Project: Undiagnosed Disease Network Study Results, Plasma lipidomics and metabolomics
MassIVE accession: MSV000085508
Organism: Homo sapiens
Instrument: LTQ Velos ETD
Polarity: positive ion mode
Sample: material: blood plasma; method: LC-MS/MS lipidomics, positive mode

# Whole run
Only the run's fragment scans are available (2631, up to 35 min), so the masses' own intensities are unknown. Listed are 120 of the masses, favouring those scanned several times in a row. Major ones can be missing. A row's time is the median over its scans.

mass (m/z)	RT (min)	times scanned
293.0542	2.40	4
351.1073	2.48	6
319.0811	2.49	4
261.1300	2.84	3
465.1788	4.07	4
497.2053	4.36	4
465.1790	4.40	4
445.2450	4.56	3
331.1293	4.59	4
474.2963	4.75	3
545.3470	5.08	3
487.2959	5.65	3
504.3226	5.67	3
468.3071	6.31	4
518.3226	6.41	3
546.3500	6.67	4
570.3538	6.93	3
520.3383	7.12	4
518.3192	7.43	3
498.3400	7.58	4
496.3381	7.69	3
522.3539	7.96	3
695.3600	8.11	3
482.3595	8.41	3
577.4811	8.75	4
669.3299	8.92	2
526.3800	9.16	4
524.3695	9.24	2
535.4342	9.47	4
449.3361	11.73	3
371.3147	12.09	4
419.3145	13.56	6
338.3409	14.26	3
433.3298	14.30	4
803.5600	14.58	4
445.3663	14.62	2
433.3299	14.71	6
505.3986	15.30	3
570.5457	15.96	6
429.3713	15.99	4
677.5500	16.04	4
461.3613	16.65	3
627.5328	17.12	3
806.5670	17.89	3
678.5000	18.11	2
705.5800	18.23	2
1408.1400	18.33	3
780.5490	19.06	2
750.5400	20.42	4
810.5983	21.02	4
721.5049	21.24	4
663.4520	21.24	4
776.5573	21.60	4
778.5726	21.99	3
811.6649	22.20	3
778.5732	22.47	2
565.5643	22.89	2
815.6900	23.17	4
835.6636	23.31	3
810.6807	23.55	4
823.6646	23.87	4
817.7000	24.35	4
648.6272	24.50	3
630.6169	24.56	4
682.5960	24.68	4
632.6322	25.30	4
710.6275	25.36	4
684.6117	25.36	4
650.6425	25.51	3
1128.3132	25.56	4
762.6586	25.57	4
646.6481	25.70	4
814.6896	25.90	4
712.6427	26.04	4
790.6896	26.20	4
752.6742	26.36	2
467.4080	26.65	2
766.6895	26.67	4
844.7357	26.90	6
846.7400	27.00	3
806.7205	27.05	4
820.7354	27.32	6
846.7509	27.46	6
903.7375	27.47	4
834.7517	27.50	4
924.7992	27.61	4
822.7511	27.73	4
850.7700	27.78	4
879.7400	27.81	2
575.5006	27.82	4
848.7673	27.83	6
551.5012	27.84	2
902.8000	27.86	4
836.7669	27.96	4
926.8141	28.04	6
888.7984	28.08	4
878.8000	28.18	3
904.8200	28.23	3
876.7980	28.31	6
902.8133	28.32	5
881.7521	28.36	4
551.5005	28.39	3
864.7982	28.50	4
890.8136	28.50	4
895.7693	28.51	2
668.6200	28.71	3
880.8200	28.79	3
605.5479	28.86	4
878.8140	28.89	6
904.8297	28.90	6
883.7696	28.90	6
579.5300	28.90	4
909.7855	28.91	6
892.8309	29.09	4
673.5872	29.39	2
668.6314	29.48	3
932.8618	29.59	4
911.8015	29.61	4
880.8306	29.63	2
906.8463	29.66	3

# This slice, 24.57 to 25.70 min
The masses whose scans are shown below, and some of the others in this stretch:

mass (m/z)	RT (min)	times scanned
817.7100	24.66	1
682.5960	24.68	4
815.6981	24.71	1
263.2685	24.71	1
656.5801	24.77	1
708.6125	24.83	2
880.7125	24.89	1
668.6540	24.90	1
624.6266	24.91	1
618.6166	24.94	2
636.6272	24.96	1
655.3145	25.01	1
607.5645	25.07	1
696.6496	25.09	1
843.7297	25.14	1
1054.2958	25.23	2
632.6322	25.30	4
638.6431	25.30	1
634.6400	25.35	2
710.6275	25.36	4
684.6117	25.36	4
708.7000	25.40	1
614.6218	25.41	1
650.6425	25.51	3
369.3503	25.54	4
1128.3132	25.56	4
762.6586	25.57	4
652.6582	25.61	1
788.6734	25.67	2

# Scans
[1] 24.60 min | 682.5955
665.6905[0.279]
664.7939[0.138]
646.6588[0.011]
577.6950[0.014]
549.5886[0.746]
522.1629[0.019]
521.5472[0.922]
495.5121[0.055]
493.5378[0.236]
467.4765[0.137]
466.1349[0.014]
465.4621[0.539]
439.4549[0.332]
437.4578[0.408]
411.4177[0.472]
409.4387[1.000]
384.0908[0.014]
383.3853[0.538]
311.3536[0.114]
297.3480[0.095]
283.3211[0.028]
The ion is C41H80NO6+. This scan alone may not settle the call.

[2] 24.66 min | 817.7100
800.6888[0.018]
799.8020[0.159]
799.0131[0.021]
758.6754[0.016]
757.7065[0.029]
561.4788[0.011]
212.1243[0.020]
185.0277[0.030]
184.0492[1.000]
Likely the lipid SM 42:0;O2 (C47H97N2O6P, [M+H]+). This scan alone may not settle the call.

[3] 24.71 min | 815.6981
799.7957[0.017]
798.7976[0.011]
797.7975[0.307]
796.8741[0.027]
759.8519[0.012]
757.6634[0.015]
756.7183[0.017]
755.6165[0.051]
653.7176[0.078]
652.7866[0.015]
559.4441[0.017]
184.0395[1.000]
Tentative composition C47H96N2O6P+. This scan alone may not settle the call.

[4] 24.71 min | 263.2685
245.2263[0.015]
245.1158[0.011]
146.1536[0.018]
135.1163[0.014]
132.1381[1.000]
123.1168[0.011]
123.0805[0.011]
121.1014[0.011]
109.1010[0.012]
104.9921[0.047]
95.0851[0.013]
Tentative composition C14H35N2O2+.
Peak formulas, by exact mass: 132.1381 C7H18NO+

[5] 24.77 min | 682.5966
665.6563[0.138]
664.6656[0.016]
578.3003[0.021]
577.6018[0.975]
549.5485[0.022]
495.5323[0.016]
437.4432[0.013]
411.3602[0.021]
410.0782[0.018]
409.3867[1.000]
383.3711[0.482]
The ion is C41H80NO6+. This scan alone may not settle the call.

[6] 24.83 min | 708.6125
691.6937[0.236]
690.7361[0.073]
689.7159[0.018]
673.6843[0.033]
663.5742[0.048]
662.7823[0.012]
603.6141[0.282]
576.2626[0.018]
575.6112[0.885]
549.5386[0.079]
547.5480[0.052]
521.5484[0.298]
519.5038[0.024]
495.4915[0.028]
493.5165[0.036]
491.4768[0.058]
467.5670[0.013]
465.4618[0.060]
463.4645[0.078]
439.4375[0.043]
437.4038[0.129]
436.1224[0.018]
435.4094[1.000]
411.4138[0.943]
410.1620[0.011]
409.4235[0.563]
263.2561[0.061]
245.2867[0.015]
The ion is C43H82NO6+. This scan alone may not settle the call.

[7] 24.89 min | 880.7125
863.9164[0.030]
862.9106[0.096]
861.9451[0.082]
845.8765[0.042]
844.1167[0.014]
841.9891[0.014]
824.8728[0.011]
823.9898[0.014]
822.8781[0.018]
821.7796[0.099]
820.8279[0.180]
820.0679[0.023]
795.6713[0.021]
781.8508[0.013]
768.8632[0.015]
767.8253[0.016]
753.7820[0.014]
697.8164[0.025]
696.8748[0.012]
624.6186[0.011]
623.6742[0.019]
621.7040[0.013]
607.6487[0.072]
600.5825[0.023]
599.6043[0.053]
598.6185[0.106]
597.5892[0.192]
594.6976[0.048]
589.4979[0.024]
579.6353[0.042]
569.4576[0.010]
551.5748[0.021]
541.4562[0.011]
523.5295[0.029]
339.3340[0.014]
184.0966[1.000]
Tentatively the lipid PC O-44:4 (C52H98NO7P, [M+H]+). This scan alone may not settle the call.
Peak formulas, by exact mass: 184.0966 C9H14NO3+

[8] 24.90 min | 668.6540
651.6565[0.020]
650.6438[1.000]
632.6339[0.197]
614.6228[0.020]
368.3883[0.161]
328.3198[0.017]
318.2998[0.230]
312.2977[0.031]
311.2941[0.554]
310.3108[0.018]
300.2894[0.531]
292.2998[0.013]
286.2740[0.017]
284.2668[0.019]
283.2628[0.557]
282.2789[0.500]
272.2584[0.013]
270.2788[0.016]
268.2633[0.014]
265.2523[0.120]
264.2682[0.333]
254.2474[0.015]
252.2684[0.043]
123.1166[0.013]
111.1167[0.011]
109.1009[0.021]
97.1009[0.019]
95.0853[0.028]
Likely the lipid Cer 42:0;O3 (C42H85NO4, [M+H]+).
Peak formulas, by exact mass: 252.2684 C17H34N+; 264.2682 C18H34N+; 265.2523 C18H33O+; 282.2789 C18H36NO+; 283.2628 C18H35O2+; 300.2894 C18H38NO2+; 311.2941 C20H39O2+; 318.2998 C18H40NO3+; 368.3883 C24H50NO+; 632.6339 C42H82NO2+; 650.6438 C42H84NO3+

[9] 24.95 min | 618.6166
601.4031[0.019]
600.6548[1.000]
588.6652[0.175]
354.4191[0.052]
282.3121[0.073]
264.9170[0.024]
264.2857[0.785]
Reads as inorganic or metal-containing ion.

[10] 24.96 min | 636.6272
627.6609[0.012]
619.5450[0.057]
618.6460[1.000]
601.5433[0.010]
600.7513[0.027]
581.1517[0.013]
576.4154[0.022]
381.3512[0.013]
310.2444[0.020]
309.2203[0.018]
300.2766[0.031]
Tentative composition C41H82NO3+. Another ion of the same compound would help confirm this. Some main peaks are unassigned, so the spectrum may be mixed.

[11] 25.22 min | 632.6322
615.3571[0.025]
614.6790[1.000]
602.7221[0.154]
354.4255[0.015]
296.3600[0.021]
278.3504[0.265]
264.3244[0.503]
The ion is C42H82NO2+. This scan alone may not settle the call. Some main peaks are unassigned, so the spectrum may be mixed.

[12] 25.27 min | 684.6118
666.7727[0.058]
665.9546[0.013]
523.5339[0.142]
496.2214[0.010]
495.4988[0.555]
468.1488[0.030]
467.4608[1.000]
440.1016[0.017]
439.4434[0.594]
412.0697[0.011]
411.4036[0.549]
Tentative composition C41H82NO6+. This scan alone may not settle the call. Some main peaks are unassigned, so the spectrum may be mixed.

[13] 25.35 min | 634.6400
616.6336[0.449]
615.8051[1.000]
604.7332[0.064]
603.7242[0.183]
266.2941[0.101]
Reads as inorganic or metal-containing ion.

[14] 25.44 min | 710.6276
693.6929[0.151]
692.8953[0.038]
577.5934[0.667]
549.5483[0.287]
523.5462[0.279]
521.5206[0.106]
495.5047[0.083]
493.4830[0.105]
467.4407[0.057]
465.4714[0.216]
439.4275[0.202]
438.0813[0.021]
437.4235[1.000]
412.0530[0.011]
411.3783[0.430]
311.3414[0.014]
The ion is C43H84NO6+. This scan alone may not settle the call.

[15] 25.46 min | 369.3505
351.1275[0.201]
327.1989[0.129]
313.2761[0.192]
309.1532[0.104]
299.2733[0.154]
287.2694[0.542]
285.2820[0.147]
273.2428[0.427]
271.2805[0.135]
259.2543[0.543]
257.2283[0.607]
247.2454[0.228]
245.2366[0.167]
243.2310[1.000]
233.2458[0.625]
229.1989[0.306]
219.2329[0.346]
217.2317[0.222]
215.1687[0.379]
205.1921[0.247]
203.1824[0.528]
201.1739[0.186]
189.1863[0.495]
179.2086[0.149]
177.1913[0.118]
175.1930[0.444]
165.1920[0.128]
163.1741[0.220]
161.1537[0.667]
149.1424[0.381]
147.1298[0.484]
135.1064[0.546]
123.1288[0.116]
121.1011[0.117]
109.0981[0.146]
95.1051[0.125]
Tentative composition C27H45+. This scan alone may not settle the call. Some main peaks are unassigned, so the spectrum may be mixed.

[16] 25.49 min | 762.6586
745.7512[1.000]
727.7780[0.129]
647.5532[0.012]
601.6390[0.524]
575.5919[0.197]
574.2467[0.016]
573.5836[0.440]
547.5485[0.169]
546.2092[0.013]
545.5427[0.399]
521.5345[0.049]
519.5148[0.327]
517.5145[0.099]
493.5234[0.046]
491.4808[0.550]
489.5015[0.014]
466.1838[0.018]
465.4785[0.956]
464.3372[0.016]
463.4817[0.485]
The ion is C47H88NO6+. This scan alone may not settle the call.

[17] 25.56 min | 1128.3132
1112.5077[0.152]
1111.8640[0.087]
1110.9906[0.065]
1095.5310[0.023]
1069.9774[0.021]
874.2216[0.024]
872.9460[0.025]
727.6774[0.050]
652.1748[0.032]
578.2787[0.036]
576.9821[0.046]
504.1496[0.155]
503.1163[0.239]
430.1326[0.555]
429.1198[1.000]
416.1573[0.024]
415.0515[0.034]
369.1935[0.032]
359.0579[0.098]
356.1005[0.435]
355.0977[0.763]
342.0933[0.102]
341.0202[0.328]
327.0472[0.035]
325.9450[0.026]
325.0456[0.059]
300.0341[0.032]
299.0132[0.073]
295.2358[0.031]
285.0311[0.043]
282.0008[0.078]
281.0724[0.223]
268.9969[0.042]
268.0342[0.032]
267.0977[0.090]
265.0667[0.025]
Reads as siloxane background ion. This scan alone may not settle the call.

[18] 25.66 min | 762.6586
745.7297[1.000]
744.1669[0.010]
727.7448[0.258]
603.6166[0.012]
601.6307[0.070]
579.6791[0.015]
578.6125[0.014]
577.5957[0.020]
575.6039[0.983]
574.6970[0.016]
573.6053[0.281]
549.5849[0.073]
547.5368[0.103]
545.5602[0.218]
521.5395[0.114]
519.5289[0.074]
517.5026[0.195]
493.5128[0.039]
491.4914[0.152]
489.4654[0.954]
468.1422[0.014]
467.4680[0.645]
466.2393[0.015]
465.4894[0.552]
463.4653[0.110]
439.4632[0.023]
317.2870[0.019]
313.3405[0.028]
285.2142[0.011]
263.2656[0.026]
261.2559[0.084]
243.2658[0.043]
Tentative composition C47H88NO6+. This scan alone may not settle the call.

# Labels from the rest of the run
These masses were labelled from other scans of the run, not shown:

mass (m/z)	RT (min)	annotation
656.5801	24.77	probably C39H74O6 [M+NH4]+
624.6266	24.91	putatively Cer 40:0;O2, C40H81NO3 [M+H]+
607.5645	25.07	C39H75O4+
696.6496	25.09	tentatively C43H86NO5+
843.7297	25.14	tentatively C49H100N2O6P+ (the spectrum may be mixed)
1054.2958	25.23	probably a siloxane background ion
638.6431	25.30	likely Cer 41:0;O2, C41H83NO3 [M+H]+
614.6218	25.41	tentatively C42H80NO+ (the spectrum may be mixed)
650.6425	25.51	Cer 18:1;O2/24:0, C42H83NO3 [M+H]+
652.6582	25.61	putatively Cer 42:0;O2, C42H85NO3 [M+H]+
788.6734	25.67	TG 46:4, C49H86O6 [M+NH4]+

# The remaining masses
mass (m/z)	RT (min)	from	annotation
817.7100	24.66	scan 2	likely SM 42:0;O2, C47H97N2O6P [M+H]+
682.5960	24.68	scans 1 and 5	probably C41H80NO6+
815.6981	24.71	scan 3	tentatively C47H96N2O6P+
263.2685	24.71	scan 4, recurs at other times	tentatively C14H35N2O2+ (perhaps background, or a peak's tail)
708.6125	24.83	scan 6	probably C43H82NO6+
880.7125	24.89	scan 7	tentatively PC O-44:4, C52H98NO7P [M+H]+
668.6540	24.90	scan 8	likely Cer 42:0;O3, C42H85NO4 [M+H]+
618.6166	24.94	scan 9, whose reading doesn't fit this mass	unknown
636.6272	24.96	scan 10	tentatively C41H82NO3+ (the spectrum may be mixed)
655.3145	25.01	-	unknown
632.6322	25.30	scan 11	probably C42H82NO2+ (the spectrum may be mixed)
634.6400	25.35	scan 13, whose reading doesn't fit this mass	unknown
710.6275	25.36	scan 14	probably C43H84NO6+
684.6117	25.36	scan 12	tentatively C41H82NO6+ (the spectrum may be mixed)
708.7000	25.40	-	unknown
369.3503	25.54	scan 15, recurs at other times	tentatively C27H45+ (the spectrum may be mixed) (perhaps background, or a peak's tail)
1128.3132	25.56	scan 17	probably a siloxane background ion
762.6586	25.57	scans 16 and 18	probably C47H88NO6+